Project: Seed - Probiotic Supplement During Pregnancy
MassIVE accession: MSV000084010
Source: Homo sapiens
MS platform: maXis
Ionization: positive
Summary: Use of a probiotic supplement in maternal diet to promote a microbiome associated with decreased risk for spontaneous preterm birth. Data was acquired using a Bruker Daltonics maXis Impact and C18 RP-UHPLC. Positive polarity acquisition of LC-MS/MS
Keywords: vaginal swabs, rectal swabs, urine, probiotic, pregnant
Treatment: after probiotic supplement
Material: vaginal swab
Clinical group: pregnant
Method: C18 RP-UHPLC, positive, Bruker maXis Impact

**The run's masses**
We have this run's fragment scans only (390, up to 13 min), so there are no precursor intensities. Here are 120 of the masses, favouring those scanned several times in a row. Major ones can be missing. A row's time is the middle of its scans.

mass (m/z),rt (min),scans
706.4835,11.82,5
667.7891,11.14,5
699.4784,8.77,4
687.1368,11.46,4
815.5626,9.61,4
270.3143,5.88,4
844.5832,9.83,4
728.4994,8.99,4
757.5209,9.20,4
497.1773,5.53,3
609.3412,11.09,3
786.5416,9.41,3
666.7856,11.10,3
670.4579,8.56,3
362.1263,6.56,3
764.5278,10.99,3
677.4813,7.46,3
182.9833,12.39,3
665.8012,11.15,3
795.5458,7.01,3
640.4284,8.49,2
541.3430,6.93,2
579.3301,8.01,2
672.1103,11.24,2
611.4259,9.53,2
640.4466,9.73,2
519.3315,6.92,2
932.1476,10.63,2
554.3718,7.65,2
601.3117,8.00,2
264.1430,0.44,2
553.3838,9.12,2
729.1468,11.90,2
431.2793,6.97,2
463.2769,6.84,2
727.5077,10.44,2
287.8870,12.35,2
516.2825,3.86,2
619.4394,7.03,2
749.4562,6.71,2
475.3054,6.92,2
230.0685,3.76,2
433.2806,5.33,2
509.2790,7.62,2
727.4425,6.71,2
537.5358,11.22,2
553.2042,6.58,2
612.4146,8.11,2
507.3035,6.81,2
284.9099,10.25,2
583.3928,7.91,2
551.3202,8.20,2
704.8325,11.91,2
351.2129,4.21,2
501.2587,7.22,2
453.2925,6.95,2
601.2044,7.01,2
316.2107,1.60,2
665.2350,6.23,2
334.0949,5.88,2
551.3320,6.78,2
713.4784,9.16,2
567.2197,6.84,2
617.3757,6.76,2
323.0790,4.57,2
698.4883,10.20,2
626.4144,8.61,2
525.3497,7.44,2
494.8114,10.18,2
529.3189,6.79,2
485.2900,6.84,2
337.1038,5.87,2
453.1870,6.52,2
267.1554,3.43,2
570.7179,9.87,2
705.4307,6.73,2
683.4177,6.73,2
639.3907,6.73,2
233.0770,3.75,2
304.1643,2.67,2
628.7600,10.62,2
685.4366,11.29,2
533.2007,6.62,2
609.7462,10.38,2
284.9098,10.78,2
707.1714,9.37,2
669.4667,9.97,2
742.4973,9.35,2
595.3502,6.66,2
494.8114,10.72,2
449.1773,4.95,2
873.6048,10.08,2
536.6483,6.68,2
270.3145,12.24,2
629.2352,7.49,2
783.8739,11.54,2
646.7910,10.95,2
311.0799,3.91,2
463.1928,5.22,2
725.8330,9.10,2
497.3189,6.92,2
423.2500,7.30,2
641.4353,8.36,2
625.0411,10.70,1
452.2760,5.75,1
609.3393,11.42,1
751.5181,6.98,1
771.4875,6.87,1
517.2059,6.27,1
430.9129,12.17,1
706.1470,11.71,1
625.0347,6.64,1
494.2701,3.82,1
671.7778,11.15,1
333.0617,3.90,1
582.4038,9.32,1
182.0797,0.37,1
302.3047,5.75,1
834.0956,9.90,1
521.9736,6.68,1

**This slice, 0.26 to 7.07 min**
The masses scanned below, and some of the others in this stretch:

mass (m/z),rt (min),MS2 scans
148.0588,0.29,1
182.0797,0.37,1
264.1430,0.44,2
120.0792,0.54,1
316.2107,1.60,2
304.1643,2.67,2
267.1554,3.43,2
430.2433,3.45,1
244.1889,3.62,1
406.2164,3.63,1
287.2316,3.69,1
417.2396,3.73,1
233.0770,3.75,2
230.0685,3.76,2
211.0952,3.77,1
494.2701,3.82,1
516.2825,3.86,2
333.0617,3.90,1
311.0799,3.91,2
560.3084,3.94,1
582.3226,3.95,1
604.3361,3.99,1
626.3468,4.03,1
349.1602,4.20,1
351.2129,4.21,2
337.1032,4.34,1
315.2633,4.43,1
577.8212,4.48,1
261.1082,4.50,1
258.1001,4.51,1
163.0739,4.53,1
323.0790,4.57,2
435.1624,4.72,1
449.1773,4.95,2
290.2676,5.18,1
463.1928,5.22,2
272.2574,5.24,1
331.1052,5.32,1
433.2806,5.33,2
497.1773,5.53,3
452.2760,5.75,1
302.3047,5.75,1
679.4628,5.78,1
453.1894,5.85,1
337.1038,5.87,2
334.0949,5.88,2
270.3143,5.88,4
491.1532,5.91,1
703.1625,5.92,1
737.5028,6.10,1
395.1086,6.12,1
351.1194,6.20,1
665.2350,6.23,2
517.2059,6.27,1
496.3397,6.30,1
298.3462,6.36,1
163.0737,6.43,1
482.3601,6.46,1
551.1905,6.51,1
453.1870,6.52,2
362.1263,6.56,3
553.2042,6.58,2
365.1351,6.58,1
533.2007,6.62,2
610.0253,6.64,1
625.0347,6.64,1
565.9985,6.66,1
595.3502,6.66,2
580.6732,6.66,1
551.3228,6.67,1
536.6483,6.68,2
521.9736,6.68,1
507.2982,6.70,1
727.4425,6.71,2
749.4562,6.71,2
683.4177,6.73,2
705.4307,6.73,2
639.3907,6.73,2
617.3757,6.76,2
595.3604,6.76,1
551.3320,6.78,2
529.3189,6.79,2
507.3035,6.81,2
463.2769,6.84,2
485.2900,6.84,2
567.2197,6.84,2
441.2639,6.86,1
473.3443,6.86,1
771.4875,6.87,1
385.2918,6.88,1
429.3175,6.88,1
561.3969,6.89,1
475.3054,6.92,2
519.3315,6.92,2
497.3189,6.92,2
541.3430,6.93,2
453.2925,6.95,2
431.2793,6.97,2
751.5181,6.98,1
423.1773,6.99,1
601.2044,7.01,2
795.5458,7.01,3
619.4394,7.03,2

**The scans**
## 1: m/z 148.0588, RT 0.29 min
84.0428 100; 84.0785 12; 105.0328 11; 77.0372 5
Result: [M+H]+ of C5H9NO4; best candidate, uncertain: glutamic acid, NC(CCC(=O)O)C(=O)O. A better scan would help confirm this.
Fragment ions: 84.0428 C4H6NO+ (CH2O2 + H2O lost)
Structure candidates for C5H9NO4 [M+H]+, most likely first: 58% glutamic acid, NC(CCC(=O)O)C(=O)O | 4% 5-Hydroxy-4-oxo-norvaline, NC(CC(=O)CO)C(=O)O | 3% 2-amino-3-(3-hydroxyoxiran-2-yl)propanoic acid, NC(CC1OC1O)C(=O)O | 35% other

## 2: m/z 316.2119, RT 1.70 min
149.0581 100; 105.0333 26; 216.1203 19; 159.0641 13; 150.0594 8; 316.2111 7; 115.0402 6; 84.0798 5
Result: Composition C16H30NO5+; not identified further. A better scan would help confirm this.
Fragment ions: 84.0798 C5H10N+ | 105.0333 C7H5O+ | 115.0402 C5H7O3+ | 149.0581 C9H9O2+ | 159.0641 C7H11O4+ | 316.2111 C16H30NO5+ precursor

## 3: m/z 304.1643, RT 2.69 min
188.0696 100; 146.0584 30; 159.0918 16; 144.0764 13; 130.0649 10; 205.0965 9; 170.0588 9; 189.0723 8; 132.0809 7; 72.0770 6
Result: Tentatively Val-trp, CC(C)C(N)C(=O)NC(Cc1c[nH]c2ccccc12)C(=O)O or a related isomer (C16H21N3O3, [M+H]+). Likely class: Carboxylic acids and derivatives.
Fragment ions: 130.0649 C9H8N+ | 132.0809 C9H10N+ | 144.0764 C5H10N3O2+ | 146.0584 C9H8NO+ | 159.0918 C10H11N2+ | 170.0588 C11H8NO+ | 188.0696 C11H10NO2+ | 205.0965 C11H13N2O2+ (C5H9NO lost)

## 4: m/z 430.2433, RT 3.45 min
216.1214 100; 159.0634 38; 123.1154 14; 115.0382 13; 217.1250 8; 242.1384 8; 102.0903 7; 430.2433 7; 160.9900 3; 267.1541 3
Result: Likely COC(=O)CCC(=O)OCCN1C(C)(C)CC(OC(=O)CCC(=O)OC)CC1(C)C (C21H35NO8, [M+H]+).
Fragment ions: 102.0903 C5H12NO+ | 115.0382 C5H7O3+ (piece *C(=O)CCC(=O)OC) | 123.1154 C9H15+ | 216.1214 C10H18NO4+ | 242.1384 C12H20NO4+ | 430.2433 C21H36NO8+ precursor
Structure candidates for C21H35NO8 [M+H]+, most likely first: 78% COC(=O)CCC(=O)OCCN1C(C)(C)CC(OC(=O)CCC(=O)OC)CC1(C)C | 22% other

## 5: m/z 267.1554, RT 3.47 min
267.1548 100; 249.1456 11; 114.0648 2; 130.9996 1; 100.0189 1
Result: Tentatively Brassylic acid, O=C(O)CCCCCCCCCCCC(=O)O or a related isomer (C13H24O4, [M+Na]+). A better scan would help confirm this.
Fragment ions: 249.1456 C13H22NaO3+ (H2O lost) | 267.1548 C13H24NaO4+ precursor
Structure candidates for C13H24O4 [M+Na]+, most likely first: 36% Brassylic acid, O=C(O)CCCCCCCCCCCC(=O)O | 3% 7-Megastigmene-3,5,6,9-tetraol, CC(O)C=CC1(O)C(C)(C)CC(O)CC1(C)O | 61% other

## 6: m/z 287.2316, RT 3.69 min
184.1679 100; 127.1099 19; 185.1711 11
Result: Likely carboxymethyl-dimethyl-[3-(octanoylamino)propyl]azanium, CCCCCCCC(=O)NCCC[N+](C)(C)CC(=O)[O-] (C15H30N2O3, [M+H]+).
Fragment ions: 184.1679 C11H22NO+ (piece *CCCNC(=O)CCCCCCC)
Structure candidates for C15H30N2O3 [M+H]+, most likely first: 82% carboxymethyl-dimethyl-[3-(octanoylamino)propyl]azanium, CCCCCCCC(=O)NCCC[N+](C)(C)CC(=O)[O-] | 18% other

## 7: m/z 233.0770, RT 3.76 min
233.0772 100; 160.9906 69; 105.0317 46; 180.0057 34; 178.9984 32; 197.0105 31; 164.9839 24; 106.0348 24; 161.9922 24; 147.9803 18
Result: Composition C11H14NaO4+; not identified further. Some main peaks are unassigned, so the spectrum may be mixed.

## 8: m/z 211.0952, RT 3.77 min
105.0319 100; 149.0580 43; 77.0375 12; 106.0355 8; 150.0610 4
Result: Likely 2-(2-Hydroxyethoxy)ethyl benzoate, O=C(OCCOCCO)c1ccccc1 (C11H14O4, [M+H]+). Likely class: Benzene and substituted derivatives.
Fragment ions: 77.0375 C6H5+ phenyl | 105.0319 C7H5O+ benzoyl
Structure candidates for C11H14O4 [M+H]+, most likely first: 75% 2-(2-Hydroxyethoxy)ethyl benzoate, O=C(OCCOCCO)c1ccccc1 | 25% other

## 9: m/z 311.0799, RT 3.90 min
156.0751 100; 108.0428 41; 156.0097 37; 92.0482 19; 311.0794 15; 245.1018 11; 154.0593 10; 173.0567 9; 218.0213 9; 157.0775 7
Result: Likely Sulfadimethoxine, COc1cc(NS(=O)(=O)c2ccc(N)cc2)nc(OC)n1 (C12H14N4O4S, [M+H]+). Likely class: Benzene and substituted derivatives.
Fragment ions: 92.0482 C6H6N+ (piece *c1ccc(N)cc1) | 156.0751 C6H10N3O2+ (piece *Nc1cc(OC)nc(OC)n1) | 173.0567 C6H9N2O4+ | 245.1018 C12H13N4O2+ (H2O2S lost) | 311.0794 C12H15N4O4S+ precursor
Structure candidates for C12H14N4O4S [M+H]+, most likely first: 79% Sulfadimethoxine, COc1cc(NS(=O)(=O)c2ccc(N)cc2)nc(OC)n1 | 9% sulphamoprine, COc1cc(OC)nc(NS(=O)(=O)c2ccc(N)cc2)n1 | 5% Sulfadoxine, COc1ncnc(NS(=O)(=O)c2ccc(N)cc2)c1OC | 7% other

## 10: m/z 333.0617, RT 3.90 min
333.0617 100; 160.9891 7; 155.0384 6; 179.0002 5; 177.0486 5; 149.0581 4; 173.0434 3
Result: Comes out with scan 9, and together they fit one molecule, C12H14N4O4S, as [M+H]+ there and [M+Na]+ here. [M+Na]+ of C12H14N4O4S; best candidate, uncertain: Sulfadimethoxine, COc1cc(NS(=O)(=O)c2ccc(N)cc2)nc(OC)n1. Another ion of the same compound would help confirm this.
Fragment ions: 177.0486 C9H9N2S+ | 179.0002 C4H4N4NaOS+ | 333.0617 C12H14N4NaO4S+ precursor

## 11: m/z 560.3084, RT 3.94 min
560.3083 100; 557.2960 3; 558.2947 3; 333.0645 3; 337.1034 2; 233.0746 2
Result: Tentative composition C27H46NO11+. A better scan would help confirm this.

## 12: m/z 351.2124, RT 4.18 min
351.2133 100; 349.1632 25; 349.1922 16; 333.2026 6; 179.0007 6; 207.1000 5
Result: Tentative composition C18H32NaO5+. A better scan would help confirm this.

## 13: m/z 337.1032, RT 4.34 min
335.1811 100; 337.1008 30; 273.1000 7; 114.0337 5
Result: Tentative composition C27H13+. May be an in-source fragment. Some main peaks are unassigned, so the spectrum may be mixed.

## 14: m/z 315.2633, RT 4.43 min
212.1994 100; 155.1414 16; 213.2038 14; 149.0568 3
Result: [M+H]+ of C17H34N2O3; best candidate, uncertain: 2-[3-(decanoylamino)propyl-dimethylazaniumyl]acetate, CCCCCCCCCC(=O)NCCC[N+](C)(C)CC(=O)[O-].
Fragment ions: 212.1994 C13H26NO+
Structure candidates for C17H34N2O3 [M+H]+, most likely first: 54% 2-[3-(decanoylamino)propyl-dimethylazaniumyl]acetate, CCCCCCCCCC(=O)NCCC[N+](C)(C)CC(=O)[O-] | 46% other

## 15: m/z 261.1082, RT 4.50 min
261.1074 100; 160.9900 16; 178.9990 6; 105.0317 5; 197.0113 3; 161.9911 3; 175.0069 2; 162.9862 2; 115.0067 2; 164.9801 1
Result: Composition C13H18NaO4+; not identified further. Another ion of the same compound would help confirm this.

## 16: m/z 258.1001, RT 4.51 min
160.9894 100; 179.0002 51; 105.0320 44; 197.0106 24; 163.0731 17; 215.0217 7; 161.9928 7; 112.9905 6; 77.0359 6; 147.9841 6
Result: Likely metal adduct ion.

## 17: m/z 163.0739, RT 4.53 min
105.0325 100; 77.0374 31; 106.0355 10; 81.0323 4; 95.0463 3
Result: Tentative composition C10H11O2+. A better scan would help confirm this.
Fragment ions: 77.0374 C6H5+ (C4H6O2 lost) | 105.0325 C7H5O+ (C3H6O lost)
Structure candidates, most likely first: 25% Benzoylacetone, CC(=O)CC(=O)c1ccccc1 as [M+H]+ | 4% 2-hydroxypropyl benzoate, CC(O)COC(=O)c1ccccc1 as [M+H-H2O]+ | 3% Allyl benzoate, C=CCOC(=O)c1ccccc1 as [M+H]+ | 68% other

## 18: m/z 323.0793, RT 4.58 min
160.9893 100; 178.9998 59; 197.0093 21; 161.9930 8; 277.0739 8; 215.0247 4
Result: Likely metal adduct ion.

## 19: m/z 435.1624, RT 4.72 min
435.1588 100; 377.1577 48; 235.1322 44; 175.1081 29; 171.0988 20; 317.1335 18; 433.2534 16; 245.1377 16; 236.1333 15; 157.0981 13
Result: Tentative composition C20H28NaO9+. A better scan would help confirm this.
Fragment ions: 171.0988 C7H16NaO3+ | 175.1081 C10H16NaO+ | 317.1335 C16H22NaO5+ | 435.1588 C20H28NaO9+ precursor

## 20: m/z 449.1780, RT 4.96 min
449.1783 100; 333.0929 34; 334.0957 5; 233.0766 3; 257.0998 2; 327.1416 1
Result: Tentative composition C21H30NaO9+. A better scan would help confirm this.
Fragment ions: 233.0766 C11H14NaO4+ | 333.0929 C15H18NaO7+ | 449.1783 C21H30NaO9+ precursor

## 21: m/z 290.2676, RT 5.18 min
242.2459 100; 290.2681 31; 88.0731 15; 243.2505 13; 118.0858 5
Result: C16H36NO3+; most likely C16H35NO3 as [M+H]+. No structure assigned. Likely class: Organonitrogen compounds.
Fragment ions: 118.0858 C5H12NO2+ | 242.2459 C15H32NO+ (CH4O2 lost) | 290.2681 C16H36NO3+ precursor
Structure candidates for C16H35NO3 [M+H]+, most likely first: 46% N,N-bis(2-hydroxyethyl)dodecan-1-amine oxide, CCCCCCCCCCCC[N+]([O-])(CCO)CCO | 54% other

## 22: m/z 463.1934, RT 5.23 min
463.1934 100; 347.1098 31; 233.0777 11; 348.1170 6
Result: C22H32NaO9+; most likely C22H32O9 as [M+Na]+. No structure assigned.
Fragment ions: 233.0777 C11H14NaO4+ | 347.1098 C16H20NaO7+ | 463.1934 C22H32NaO9+ precursor

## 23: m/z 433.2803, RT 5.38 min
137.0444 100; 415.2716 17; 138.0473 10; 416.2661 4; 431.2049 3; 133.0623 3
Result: Tentative composition C23H37N4O4+.
Fragment ions: 137.0444 C5H5N4O+ | 415.2716 C23H35N4O3+ (H2O lost)

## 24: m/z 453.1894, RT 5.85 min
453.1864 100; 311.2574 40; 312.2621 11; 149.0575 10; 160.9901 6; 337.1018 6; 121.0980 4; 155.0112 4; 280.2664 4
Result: Composition C24H30NaO7+; not identified further. Another ion of the same compound would help confirm this.

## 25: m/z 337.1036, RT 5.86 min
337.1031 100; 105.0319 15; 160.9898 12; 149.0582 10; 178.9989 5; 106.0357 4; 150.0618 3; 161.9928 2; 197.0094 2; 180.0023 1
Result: Likely Diethylene glycol dibenzoate, O=C(OCCOCCOC(=O)c1ccccc1)c1ccccc1 (C18H18O5, [M+Na]+). Likely class: Benzene and substituted derivatives.
Structure candidates for C18H18O5 [M+Na]+, most likely first: 84% Diethylene glycol dibenzoate, O=C(OCCOCCOC(=O)c1ccccc1)c1ccccc1 | 16% other

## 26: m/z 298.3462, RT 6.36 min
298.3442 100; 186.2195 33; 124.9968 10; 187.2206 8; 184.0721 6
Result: Tentative composition C20H44N+.

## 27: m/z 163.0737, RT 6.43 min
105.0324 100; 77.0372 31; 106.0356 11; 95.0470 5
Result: Tentative formulas, best first: C10H11O2+ 0.38.

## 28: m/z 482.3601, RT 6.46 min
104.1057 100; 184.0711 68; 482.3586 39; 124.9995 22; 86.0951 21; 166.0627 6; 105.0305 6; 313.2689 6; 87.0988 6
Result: Tentatively the lipid LPC O-16:0 (C24H52NO6P, [M+H]+). A better scan would help confirm this.
Fragment ions: 86.0951 C5H12N+ | 104.1057 C5H14NO+ | 124.9995 C2H6O4P+ | 166.0627 C5H13NO3P+ | 482.3586 C24H53NO6P+ precursor

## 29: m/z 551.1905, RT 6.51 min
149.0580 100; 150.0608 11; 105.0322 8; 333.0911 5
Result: Composition C30H31O10+; not identified further. A better scan would help confirm this. Some main peaks are unassigned, so the spectrum may be mixed.

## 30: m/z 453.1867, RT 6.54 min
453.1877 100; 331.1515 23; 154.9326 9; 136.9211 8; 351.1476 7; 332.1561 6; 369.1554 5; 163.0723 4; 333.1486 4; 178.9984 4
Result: Tentative composition C24H30NaO7+.
Fragment ions: 163.0723 C8H12NaO2+ | 351.1476 C18H23O7+ | 453.1877 C24H30NaO7+ precursor
Structure candidates for C24H30O7 [M+Na]+, most likely first: 16% CC(=O)OCC1(C)CCC(O)C2(C)C3COC(=O)C3CC(OC(=O)c3ccccc3)C12 | 84% other

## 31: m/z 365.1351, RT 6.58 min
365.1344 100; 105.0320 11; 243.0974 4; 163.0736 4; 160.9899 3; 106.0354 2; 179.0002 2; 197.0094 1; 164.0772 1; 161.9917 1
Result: [M+Na]+ of C20H22O5; best candidate, uncertain: Di(propylene glycol) dibenzoate, CC(COCC(C)OC(=O)c1ccccc1)OC(=O)c1ccccc1. Likely class: Benzene and substituted derivatives.
Fragment ions: 163.0736 C8H12NaO2+ | 243.0974 C13H16NaO3+ | 365.1344 C20H22NaO5+ precursor
Structure candidates for C20H22O5 [M+Na]+, most likely first: 54% Di(propylene glycol) dibenzoate, CC(COCC(C)OC(=O)c1ccccc1)OC(=O)c1ccccc1 | 16% 2-(2-benzoyloxypropoxy)propyl benzoate, CC(COC(=O)c1ccccc1)OCC(C)OC(=O)c1ccccc1 | 7% 2-(1-benzoyloxypropan-2-yloxy)propyl benzoate, CC(COC(=O)c1ccccc1)OC(C)COC(=O)c1ccccc1 | 23% other

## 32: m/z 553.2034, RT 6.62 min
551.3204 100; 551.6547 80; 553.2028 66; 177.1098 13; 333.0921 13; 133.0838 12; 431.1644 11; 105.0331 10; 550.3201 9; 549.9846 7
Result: Tentative composition C28H34NaO10+. A better scan would help confirm this. Some main peaks are unassigned, so the spectrum may be mixed.

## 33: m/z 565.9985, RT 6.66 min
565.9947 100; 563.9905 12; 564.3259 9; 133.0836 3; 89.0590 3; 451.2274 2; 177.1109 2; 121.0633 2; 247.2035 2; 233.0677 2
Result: By mass alone: 89.0590 C4H9O2+.

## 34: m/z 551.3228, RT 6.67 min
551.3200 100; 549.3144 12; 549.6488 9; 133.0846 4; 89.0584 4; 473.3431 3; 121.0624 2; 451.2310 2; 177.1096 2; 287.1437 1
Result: By mass alone: 89.0584 C4H9O2+.

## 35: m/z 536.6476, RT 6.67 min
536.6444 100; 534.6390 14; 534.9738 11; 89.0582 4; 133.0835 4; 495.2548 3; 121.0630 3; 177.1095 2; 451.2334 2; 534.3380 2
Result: Likely inorganic or metal-containing ion. A better scan would help confirm this.

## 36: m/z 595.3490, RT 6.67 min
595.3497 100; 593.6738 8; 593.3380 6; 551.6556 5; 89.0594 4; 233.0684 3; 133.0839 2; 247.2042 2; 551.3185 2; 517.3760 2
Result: By mass alone: 89.0594 C4H9O2+.

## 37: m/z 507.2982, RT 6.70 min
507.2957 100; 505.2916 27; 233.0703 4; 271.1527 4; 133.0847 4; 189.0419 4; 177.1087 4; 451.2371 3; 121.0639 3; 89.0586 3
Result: Precursor loses C4H8 to 451.2371. By mass alone: 89.0586 C4H9O2+.

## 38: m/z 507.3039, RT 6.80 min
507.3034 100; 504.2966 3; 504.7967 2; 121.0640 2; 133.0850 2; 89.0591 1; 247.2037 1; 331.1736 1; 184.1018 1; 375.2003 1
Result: By mass alone: 89.0591 C4H9O2+.

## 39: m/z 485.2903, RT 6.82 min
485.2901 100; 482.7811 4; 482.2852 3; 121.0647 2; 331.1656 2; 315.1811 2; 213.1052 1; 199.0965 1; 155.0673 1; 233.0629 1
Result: Tentative composition C22H46O9P+. A better scan would help confirm this.

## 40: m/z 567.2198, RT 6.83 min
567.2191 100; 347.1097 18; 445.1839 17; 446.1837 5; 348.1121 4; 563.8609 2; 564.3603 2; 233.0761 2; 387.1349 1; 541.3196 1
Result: C29H36NaO10+; most likely C29H36O10 as [M+Na]+. No structure assigned.
Fragment ions: 233.0761 C11H14NaO4+ | 567.2191 C29H36NaO10+ precursor

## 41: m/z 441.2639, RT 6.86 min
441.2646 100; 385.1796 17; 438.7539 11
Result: Tentative composition C20H42O8P+. Another ion of the same compound would help confirm this.

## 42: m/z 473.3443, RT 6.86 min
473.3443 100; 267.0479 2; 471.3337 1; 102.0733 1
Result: Tentative composition C24H50NaO7+. A better scan would help confirm this.

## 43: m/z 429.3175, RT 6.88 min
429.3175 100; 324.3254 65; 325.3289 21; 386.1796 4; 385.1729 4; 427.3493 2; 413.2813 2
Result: Tentative composition C22H46NaO6+. A better scan would help confirm this.

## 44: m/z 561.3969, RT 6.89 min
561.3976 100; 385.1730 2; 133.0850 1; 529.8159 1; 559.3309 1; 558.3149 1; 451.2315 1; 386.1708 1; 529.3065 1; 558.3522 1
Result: Tentative composition C28H58NaO9+. A better scan would help confirm this.

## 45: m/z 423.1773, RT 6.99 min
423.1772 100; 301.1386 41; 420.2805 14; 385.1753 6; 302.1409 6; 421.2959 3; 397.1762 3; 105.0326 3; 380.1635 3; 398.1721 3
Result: C23H28NaO6+; most likely C23H28O6 as [M+Na]+. No structure assigned. Likely class: Benzene and substituted derivatives.
Fragment ions: 301.1386 C16H22NaO4+ | 423.1772 C23H28NaO6+ precursor
Structure candidates for C23H28O6 [M+Na]+, most likely first: 27% 2-[2-(2-benzoyloxypropoxy)propoxy]propyl benzoate, CC(COC(=O)c1ccccc1)OCC(C)OCC(C)OC(=O)c1ccccc1 | 5% [1-benzoyloxy-1-hydroxy-2-(1-hydroxypropyl)hexyl] benzoate, CCCCC(C(O)CC)C(O)(OC(=O)c1ccccc1)OC(=O)c1ccccc1 | 5% (1-benzoyloxy-4-ethyl-3,5-dihydroxyheptyl) benzoate, CCC(O)C(CC)C(O)CC(OC(=O)c1ccccc1)OC(=O)c1ccccc1 | 5% 3-[3-(3-benzoyloxypropoxy)propoxy]propyl benzoate, O=C(OCCCOCCCOCCCOC(=O)c1ccccc1)c1ccccc1 | 4% (1-benzoyloxy-3,5-dihydroxy-2,4-dimethylheptyl) benzoate, CCC(O)C(C)C(O)C(C)C(OC(=O)c1ccccc1)OC(=O)c1ccccc1 | 54% other

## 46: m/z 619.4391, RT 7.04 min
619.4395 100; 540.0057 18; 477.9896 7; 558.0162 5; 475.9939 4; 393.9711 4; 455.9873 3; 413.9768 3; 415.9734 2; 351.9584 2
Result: Tentative composition C31H64NaO10+. Another ion of the same compound would help confirm this.

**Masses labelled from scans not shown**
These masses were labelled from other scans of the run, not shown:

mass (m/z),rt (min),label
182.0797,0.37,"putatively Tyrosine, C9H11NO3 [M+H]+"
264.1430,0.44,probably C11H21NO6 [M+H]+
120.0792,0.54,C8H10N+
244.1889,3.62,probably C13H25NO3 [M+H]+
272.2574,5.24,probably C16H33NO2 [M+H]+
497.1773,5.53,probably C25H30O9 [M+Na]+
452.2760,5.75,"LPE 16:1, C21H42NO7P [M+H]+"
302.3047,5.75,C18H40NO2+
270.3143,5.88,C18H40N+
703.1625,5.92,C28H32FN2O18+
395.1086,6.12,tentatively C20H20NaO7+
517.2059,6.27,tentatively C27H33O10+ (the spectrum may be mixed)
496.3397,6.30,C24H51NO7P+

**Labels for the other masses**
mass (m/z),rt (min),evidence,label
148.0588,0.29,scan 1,"tentatively glutamic acid, C5H9NO4 [M+H]+"
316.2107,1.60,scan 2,probably C16H30NO5+
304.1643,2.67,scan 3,"tentatively Val-trp or an isomer, C16H21N3O3 [M+H]+"
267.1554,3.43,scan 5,"tentatively Brassylic acid or an isomer, C13H24O4 [M+Na]+, usually a lab contaminant"
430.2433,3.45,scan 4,"likely COC(=O)CCC(=O)OCCN1C(C)(C)CC(OC(=O)CCC(=O)OC)CC1(C)C, C21H35NO8 [M+H]+, usually a lab contaminant"
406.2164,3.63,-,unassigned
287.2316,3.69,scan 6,"likely carboxymethyl-dimethyl-[3-(octanoylamino)propyl]azanium, C15H30N2O3 [M+H]+, usually a lab contaminant"
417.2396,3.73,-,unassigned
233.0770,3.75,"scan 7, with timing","probably [M+Na]+ of the molecule that gives 211.0952 (likely 2-(2-Hydroxyethoxy)ethyl benzoate), usually a lab contaminant"
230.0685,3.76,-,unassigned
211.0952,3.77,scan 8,"likely 2-(2-Hydroxyethoxy)ethyl benzoate, C11H14O4 [M+H]+, usually a lab contaminant"
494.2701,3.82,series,"probably a PEG-type polymer or detergent, in a series 44.026 Da apart in neutral mass"
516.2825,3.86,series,"probably a PEG-type polymer or detergent, in a series 44.026 Da apart in neutral mass"
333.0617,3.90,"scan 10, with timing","probably [M+Na]+ of the molecule that gives 311.0799 (likely Sulfadimethoxine), often an added standard"
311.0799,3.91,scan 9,"likely Sulfadimethoxine, C12H14N4O4S [M+H]+, often an added standard"
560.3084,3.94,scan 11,"tentatively C27H46NO11+, in a PEG-type series, so probably a contaminant"
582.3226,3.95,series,"probably a PEG-type polymer or detergent, in a series 44.026 Da apart in neutral mass"
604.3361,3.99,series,"probably a PEG-type polymer or detergent, in a series 44.026 Da apart in neutral mass"
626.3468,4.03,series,"probably a PEG-type polymer or detergent, in a series 44.026 Da apart in neutral mass"
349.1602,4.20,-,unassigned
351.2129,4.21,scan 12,tentatively C18H32NaO5+
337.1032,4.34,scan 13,tentatively C27H13+ (the spectrum may be mixed)
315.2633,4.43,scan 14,"tentatively 2-[3-(decanoylamino)propyl-dimethylazaniumyl]acetate, C17H34N2O3 [M+H]+, usually a lab contaminant"
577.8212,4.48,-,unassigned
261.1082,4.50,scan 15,probably C13H18NaO4+
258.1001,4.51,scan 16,probably a metal adduct ion
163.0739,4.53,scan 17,tentatively C10H11O2+
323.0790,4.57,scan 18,probably a metal adduct ion
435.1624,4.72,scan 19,tentatively C20H28NaO9+
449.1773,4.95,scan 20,tentatively C21H30NaO9+
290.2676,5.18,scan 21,probably C16H35NO3 [M+H]+
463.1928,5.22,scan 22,probably C22H32O9 [M+Na]+
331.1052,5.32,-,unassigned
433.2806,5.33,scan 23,tentatively C23H37N4O4+
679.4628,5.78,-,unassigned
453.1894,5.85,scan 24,probably C24H30NaO7+
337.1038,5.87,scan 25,"likely Diethylene glycol dibenzoate, C18H18O5 [M+Na]+, usually a lab contaminant"
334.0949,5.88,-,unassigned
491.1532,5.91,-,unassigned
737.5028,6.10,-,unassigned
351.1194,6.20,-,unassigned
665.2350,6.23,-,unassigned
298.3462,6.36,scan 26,tentatively C20H44N+
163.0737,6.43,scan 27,unassigned
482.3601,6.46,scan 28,"tentatively LPC O-16:0, C24H52NO6P [M+H]+"
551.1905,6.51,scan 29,probably C30H31O10+ (the spectrum may be mixed)
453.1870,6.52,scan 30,tentatively C24H30NaO7+
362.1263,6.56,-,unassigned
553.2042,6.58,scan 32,tentatively C28H34NaO10+ (the spectrum may be mixed)
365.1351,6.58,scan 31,"tentatively Di(propylene glycol) dibenzoate, C20H22O5 [M+Na]+, usually a lab contaminant"
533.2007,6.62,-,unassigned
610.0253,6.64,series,"probably a PEG-type polymer or detergent, in a series 44.026 Da apart in neutral mass"
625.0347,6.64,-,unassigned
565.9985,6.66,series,"probably a PEG-type polymer or detergent, in a series 44.026 Da apart in neutral mass"
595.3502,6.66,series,"probably a PEG-type polymer or detergent, in a series 44.026 Da apart in neutral mass"
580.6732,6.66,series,"probably a PEG-type polymer or detergent, in a series 44.026 Da apart in neutral mass"
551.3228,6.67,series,"probably a PEG-type polymer or detergent, in a series 44.026 Da apart in neutral mass"
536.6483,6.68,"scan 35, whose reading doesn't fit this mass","probably a PEG-type polymer or detergent, in a series 44.026 Da apart in neutral mass"
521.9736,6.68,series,"probably a PEG-type polymer or detergent, in a series 44.026 Da apart in neutral mass"
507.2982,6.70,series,"probably a PEG-type polymer or detergent, in a series 44.026 Da apart in neutral mass"
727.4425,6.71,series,"probably a PEG-type polymer or detergent, in a series 44.026 Da apart in neutral mass"
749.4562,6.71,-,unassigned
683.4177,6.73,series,"probably a PEG-type polymer or detergent, in a series 44.026 Da apart in neutral mass"
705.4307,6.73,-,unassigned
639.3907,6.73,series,"probably a PEG-type polymer or detergent, in a series 44.026 Da apart in neutral mass"
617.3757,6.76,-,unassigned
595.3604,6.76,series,"probably a PEG-type polymer or detergent, in a series 44.026 Da apart in neutral mass"
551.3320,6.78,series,"probably a PEG-type polymer or detergent, in a series 44.026 Da apart in neutral mass"
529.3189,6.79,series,"probably a PEG-type polymer or detergent, in a series 44.026 Da apart in neutral mass"
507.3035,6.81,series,"probably a PEG-type polymer or detergent, in a series 44.026 Da apart in neutral mass"
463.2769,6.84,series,"probably a PEG-type polymer or detergent, in a series 44.026 Da apart in neutral mass"
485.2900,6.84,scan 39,"tentatively C22H46O9P+, in a PEG-type series, so probably a contaminant"
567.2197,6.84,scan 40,probably C29H36O10 [M+Na]+
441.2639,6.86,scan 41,"tentatively C20H42O8P+, in a PEG-type series, so probably a contaminant"
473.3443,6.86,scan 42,tentatively C24H50NaO7+
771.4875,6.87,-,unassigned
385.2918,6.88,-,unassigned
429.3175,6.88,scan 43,tentatively C22H46NaO6+
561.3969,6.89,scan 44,tentatively C28H58NaO9+
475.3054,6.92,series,"probably a PEG-type polymer or detergent, in a series 44.026 Da apart in neutral mass"
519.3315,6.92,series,"probably a PEG-type polymer or detergent, in a series 44.026 Da apart in neutral mass"
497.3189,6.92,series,"probably a PEG-type polymer or detergent, in a series 44.026 Da apart in neutral mass"
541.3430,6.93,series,"probably a PEG-type polymer or detergent, in a series 44.026 Da apart in neutral mass"
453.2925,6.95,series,"probably a PEG-type polymer or detergent, in a series 44.026 Da apart in neutral mass"
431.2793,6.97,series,"probably a PEG-type polymer or detergent, in a series 44.026 Da apart in neutral mass"
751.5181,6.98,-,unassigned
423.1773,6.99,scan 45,probably C23H28O6 [M+Na]+
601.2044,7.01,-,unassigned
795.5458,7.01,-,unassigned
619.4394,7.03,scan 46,tentatively C31H64NaO10+

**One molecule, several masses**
- At 3.77 min, 2 masses probably come from one molecule, likely 2-(2-Hydroxyethoxy)ethyl benzoate (C11H14O4), usually a lab contaminant: 211.0952 [M+H]+ and 233.0770 [M+Na]+.
- At 3.91 min, 2 masses probably come from one molecule, likely Sulfadimethoxine (C12H14N4O4S), often an added standard: 311.0799 [M+H]+ and 333.0617 [M+Na]+.